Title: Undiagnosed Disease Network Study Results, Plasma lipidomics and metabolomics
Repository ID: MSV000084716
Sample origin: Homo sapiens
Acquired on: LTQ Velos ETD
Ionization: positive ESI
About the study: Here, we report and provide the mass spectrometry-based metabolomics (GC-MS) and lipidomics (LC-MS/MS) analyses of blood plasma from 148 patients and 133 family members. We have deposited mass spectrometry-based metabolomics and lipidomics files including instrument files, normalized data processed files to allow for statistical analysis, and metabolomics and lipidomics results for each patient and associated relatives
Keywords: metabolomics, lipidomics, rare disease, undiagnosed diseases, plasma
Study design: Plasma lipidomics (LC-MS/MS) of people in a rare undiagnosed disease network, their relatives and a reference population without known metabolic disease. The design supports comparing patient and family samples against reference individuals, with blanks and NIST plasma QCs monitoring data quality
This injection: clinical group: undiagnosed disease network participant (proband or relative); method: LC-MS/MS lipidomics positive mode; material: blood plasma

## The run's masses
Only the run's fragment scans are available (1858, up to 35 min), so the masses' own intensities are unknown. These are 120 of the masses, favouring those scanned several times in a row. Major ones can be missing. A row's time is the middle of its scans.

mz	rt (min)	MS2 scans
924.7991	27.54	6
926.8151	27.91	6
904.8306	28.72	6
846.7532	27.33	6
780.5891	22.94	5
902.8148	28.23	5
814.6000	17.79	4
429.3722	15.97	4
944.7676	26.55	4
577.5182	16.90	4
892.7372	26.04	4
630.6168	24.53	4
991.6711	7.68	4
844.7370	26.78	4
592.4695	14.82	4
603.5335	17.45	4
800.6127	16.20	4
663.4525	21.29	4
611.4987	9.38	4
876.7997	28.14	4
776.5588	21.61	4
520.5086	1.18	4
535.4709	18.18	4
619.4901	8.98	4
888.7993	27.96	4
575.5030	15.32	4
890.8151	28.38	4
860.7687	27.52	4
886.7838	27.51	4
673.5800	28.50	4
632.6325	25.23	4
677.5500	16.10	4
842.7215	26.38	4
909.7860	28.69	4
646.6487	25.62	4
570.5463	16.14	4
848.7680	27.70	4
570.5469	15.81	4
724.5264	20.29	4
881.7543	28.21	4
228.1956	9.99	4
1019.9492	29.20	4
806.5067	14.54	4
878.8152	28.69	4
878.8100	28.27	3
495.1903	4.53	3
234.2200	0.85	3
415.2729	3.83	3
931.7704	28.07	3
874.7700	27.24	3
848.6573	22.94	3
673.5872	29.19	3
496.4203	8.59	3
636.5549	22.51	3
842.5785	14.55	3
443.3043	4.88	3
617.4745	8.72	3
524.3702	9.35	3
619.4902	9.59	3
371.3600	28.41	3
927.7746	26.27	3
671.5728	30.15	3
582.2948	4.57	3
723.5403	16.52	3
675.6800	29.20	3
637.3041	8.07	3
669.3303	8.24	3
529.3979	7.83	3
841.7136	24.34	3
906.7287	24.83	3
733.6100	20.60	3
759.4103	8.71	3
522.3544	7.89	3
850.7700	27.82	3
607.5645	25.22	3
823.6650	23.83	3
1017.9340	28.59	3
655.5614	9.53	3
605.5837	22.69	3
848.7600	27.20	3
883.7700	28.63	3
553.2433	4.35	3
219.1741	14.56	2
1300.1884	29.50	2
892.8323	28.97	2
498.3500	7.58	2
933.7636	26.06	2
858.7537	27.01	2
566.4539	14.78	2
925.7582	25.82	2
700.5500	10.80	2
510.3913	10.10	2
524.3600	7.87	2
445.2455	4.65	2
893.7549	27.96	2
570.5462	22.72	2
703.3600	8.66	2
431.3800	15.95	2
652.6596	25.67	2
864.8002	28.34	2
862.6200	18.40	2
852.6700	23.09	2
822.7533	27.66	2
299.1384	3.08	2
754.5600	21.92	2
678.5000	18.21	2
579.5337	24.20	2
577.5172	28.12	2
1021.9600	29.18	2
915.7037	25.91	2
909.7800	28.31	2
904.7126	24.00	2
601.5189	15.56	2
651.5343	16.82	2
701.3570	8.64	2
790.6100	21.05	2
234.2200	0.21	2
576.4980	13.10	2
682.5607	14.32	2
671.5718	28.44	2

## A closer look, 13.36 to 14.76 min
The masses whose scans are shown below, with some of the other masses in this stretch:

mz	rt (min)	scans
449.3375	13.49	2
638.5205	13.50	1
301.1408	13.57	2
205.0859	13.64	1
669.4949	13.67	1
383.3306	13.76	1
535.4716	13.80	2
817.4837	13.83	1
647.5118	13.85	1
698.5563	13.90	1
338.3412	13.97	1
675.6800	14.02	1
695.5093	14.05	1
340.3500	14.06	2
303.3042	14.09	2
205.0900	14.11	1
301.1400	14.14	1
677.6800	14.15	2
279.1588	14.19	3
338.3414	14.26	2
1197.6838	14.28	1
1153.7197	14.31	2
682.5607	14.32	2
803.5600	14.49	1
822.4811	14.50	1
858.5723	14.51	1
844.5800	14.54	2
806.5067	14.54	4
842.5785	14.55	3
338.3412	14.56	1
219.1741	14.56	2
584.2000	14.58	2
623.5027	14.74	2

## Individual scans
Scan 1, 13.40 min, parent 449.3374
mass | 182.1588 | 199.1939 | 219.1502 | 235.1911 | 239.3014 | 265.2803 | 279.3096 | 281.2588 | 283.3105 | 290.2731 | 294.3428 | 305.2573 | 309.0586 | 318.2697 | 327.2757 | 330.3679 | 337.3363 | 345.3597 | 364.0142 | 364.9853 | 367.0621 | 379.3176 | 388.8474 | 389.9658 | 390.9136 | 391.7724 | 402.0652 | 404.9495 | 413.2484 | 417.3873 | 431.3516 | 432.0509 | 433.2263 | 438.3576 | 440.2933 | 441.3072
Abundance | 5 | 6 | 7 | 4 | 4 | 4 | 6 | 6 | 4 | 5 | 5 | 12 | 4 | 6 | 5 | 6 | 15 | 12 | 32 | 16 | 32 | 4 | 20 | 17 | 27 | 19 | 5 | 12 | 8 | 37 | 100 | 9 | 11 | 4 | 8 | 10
Ion formula probably C26H45N2O4+. A better scan would help confirm this. Much of the strong signal is not assigned to this ion.

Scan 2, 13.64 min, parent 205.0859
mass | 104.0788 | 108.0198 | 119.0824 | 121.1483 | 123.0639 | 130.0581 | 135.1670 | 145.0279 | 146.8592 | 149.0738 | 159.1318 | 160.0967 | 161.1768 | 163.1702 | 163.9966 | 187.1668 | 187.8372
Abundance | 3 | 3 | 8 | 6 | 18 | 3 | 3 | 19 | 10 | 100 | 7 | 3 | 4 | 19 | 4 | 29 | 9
Ion formula probably C12H13O3+. A better scan would help confirm this. Much of the strong signal is not assigned to this ion.

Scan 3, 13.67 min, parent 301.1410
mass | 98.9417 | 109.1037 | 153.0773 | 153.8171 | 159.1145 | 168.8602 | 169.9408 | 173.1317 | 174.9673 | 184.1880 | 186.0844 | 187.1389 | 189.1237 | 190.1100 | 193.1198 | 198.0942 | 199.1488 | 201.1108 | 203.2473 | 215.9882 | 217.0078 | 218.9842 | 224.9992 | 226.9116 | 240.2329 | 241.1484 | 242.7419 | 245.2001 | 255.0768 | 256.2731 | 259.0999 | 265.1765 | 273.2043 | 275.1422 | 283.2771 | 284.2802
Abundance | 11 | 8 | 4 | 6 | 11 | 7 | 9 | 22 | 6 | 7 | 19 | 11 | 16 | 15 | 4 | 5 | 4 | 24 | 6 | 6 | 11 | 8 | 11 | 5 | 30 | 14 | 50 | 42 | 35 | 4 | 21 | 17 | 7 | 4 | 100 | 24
Ion formula probably C16H22NaO4+. A better scan would help confirm this. Much of the strong signal is not assigned to this ion.

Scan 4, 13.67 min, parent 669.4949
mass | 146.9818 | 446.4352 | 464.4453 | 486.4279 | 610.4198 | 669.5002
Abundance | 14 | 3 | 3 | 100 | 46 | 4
Tentatively the lipid SM 30:1;O2 (C35H71N2O6P, [M+Na]+). Confidence 0.54.
Assigned peaks: 146.9818 C2H5NaO4P+; 486.4279 C30H57NNaO2+ loss of C5H14NO4P; 610.4198 C32H62NNaO6P+ loss of C3H9N; 669.5002 C35H71N2NaO6P+ (precursor)

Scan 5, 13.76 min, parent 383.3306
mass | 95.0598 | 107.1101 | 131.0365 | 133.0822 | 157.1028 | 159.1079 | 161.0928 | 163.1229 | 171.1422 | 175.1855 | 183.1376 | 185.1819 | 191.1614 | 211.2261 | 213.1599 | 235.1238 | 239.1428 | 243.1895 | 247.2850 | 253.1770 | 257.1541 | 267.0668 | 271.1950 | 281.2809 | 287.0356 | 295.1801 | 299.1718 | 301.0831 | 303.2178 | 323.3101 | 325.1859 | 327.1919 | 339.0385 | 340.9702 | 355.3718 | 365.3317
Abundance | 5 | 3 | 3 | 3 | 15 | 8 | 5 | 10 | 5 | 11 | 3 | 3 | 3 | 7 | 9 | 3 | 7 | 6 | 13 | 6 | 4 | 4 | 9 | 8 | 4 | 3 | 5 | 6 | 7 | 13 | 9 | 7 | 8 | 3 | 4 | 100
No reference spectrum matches. No formula scored well. Precursor loses C2H4O2 to 323.3101. Fragments with one fitting formula: 163.1229 C10H15N2+, 95.0598 C5H7N2+.

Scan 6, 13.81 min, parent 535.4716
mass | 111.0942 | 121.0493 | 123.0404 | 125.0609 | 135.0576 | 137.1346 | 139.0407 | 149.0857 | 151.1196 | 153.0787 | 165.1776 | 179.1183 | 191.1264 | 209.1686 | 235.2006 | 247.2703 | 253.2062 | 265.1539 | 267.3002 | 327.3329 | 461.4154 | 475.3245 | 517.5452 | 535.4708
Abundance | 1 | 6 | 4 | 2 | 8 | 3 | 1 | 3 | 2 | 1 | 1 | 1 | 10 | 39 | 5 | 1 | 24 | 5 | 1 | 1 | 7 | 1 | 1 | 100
Composition C34H63O4+; not identified further. A better scan would help confirm this.

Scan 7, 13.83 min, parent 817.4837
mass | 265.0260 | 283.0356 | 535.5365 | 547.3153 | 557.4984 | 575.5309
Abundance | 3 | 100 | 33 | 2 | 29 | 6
Ion formula probably C40H75NaO13P+. A better scan would help confirm this. Confidence 0.70.

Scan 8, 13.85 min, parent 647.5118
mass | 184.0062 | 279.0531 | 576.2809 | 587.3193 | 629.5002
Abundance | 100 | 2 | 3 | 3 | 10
Ion formula probably C35H72N2O6P+. A better scan would help confirm this.

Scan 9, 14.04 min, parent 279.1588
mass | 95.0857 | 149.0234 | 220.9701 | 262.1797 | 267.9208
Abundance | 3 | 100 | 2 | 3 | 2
Likely formula C16H22O4 ([M+H]+, ion C16H23O4+). Confidence 0.97.
Assigned peaks: 149.0234 C8H5O3+ loss of C8H18O

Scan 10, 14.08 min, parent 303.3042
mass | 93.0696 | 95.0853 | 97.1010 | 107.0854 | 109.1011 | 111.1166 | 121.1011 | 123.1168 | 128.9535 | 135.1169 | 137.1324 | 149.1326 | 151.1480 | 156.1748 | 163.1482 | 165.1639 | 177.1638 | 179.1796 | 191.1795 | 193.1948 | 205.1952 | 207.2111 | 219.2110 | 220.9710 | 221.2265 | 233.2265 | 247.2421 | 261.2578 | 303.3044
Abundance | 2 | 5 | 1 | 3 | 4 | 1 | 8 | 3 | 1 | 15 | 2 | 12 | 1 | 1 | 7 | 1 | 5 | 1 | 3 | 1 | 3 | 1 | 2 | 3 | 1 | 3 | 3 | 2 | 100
Composition C22H39+; not identified further. Confidence 1.00.
Assigned peaks: 93.0696 C7H9+; 95.0853 C7H11+; 97.1010 C7H13+; 107.0854 C8H11+ loss of C14H28; 109.1011 C8H13+ loss of C14H26; 111.1166 C8H15+ loss of C14H24; 121.1011 C9H13+ loss of C13H26; 123.1168 C9H15+ loss of C13H24; 135.1169 C10H15+ loss of C12H24; 137.1324 C10H17+ loss of C12H22; 149.1326 C11H17+ loss of C11H22; 151.1480 C11H19+ loss of C11H20; 163.1482 C12H19+ loss of C10H20; 165.1639 C12H21+ loss of C10H18; 177.1638 C13H21+ loss of C9H18; 179.1796 C13H23+ loss of C9H16; 191.1795 C14H23+ loss of C8H16; 193.1948 C14H25+ loss of C8H14; 205.1952 C15H25+ loss of C7H14; 207.2111 C15H27+ loss of C7H12; 219.2110 C16H27+ loss of C6H12; 221.2265 C16H29+ loss of C6H10; 233.2265 C17H29+ loss of C5H10; 247.2421 C18H31+ loss of C4H8; 261.2578 C19H33+ loss of C3H6; 303.3044 C22H39+ (precursor)
Chance of each structure for C22H38 [M+H]+: CCC=CCC=CCC=CCC=CCCCCCCCCC (in silico) 11%; none of these 89%

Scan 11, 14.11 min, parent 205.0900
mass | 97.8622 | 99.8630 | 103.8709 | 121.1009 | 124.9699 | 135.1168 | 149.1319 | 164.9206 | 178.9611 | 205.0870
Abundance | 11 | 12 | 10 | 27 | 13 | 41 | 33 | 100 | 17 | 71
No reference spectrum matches. No formula scored well.

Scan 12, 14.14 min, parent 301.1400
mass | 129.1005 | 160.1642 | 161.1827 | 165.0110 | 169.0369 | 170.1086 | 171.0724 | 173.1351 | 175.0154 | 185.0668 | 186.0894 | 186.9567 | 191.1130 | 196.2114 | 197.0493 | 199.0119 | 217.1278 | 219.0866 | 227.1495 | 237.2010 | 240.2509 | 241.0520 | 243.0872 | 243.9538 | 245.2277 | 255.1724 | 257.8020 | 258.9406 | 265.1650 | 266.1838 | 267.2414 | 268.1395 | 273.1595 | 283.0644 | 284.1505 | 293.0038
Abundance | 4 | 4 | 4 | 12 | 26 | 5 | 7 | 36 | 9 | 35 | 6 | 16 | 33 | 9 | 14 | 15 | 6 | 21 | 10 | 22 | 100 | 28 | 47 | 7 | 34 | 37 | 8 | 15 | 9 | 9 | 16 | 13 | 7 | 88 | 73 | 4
Composition C16H22NaO4+; not identified further. Another ion of the same compound would help confirm this. Much of the strong signal is not assigned to this ion.

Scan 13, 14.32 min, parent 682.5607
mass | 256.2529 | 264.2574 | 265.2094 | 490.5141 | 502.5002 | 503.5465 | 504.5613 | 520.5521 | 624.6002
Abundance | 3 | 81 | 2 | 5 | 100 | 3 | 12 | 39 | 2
Composition C40H76NO7+; not identified further. A better scan would help confirm this.

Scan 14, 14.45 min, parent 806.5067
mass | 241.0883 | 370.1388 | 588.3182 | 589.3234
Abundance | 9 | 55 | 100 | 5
Likely formula C48H69N3O6 ([M+Na]+, ion C48H69N3NaO6+). Confidence 0.75. Class: Benzene and substituted derivatives. A better scan would help confirm this.
Assigned peaks: 370.1388 C19H20N3O5+; 588.3182 C36H43N3NaO3+

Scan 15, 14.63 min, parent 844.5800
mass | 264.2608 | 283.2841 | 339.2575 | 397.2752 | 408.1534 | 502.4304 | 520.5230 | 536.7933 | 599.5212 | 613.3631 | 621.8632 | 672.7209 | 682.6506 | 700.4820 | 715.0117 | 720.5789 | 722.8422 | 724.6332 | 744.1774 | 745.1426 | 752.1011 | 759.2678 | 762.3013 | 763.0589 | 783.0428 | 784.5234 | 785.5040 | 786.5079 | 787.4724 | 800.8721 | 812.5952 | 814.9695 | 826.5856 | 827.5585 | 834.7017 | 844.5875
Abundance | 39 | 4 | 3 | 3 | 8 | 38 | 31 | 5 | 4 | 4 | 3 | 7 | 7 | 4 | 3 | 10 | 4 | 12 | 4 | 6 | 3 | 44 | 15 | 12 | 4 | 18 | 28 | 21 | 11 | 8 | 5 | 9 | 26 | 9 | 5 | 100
Ion formula probably C49H83NO8P+. A better scan would help confirm this.

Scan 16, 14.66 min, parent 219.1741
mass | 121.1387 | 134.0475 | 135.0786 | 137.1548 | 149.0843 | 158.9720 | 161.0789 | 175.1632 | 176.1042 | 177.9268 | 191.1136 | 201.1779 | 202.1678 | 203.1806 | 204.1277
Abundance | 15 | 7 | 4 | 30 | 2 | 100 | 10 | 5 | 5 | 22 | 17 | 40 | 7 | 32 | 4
Ion formula probably C15H23O+. A better scan would help confirm this. Much of the strong signal is not assigned to this ion.

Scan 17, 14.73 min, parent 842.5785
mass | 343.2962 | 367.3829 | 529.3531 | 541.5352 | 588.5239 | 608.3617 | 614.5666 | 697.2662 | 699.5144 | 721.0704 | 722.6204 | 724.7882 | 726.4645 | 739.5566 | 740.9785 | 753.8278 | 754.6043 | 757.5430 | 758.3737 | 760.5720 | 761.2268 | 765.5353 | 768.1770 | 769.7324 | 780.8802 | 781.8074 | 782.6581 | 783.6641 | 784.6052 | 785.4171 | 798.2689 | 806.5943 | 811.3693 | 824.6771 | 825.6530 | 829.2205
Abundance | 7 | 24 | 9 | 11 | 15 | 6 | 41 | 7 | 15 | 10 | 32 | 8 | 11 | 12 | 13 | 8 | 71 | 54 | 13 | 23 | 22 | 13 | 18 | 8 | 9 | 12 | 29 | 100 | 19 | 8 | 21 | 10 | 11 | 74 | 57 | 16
Ion formula probably C50H76N5O6+. Another ion of the same compound would help confirm this.

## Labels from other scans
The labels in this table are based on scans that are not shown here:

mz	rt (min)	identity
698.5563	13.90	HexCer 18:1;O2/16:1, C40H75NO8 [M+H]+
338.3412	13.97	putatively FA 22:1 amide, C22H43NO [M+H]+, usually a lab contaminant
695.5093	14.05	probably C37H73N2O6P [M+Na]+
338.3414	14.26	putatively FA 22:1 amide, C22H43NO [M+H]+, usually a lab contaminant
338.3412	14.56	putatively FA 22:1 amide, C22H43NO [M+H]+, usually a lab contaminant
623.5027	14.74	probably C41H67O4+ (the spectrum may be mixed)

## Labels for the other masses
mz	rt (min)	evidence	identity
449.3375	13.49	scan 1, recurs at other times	tentatively C26H45N2O4+ (the spectrum may be mixed) (perhaps background, or a peak's tail)
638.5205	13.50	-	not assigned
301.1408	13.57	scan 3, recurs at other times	tentatively C16H22NaO4+ (the spectrum may be mixed) (perhaps background, or a peak's tail)
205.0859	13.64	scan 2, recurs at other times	tentatively C12H13O3+ (the spectrum may be mixed) (perhaps background, or a peak's tail)
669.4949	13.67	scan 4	tentatively SM 30:1;O2, C35H71N2O6P [M+Na]+
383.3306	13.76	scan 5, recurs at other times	not assigned (perhaps background, or a peak's tail)
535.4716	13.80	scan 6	probably C34H63O4+
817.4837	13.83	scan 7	tentatively C40H75NaO13P+
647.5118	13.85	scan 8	tentatively C35H72N2O6P+
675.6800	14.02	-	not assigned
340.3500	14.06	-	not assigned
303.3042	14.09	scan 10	C22H39+
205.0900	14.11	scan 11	not assigned
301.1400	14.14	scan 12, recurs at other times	probably C16H22NaO4+ (the spectrum may be mixed) (perhaps background, or a peak's tail)
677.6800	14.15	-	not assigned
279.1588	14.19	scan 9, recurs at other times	probably C16H22O4 [M+H]+ (perhaps background, or a peak's tail)
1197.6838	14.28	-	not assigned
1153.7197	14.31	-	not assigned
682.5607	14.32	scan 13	probably C40H76NO7+
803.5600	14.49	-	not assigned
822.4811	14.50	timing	probably [M+K]+ of the molecule that gives 806.5067 (C48H69N3O6)
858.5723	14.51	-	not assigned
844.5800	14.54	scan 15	tentatively C49H83NO8P+
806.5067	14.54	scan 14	probably C48H69N3O6 [M+Na]+
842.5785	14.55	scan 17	tentatively C50H76N5O6+
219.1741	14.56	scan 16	tentatively C15H23O+ (the spectrum may be mixed)
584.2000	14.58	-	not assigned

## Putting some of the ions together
- At 14.54 min, 2 masses probably come from one molecule, C48H69N3O6: 806.5067 [M+Na]+ and 822.4811 [M+K]+.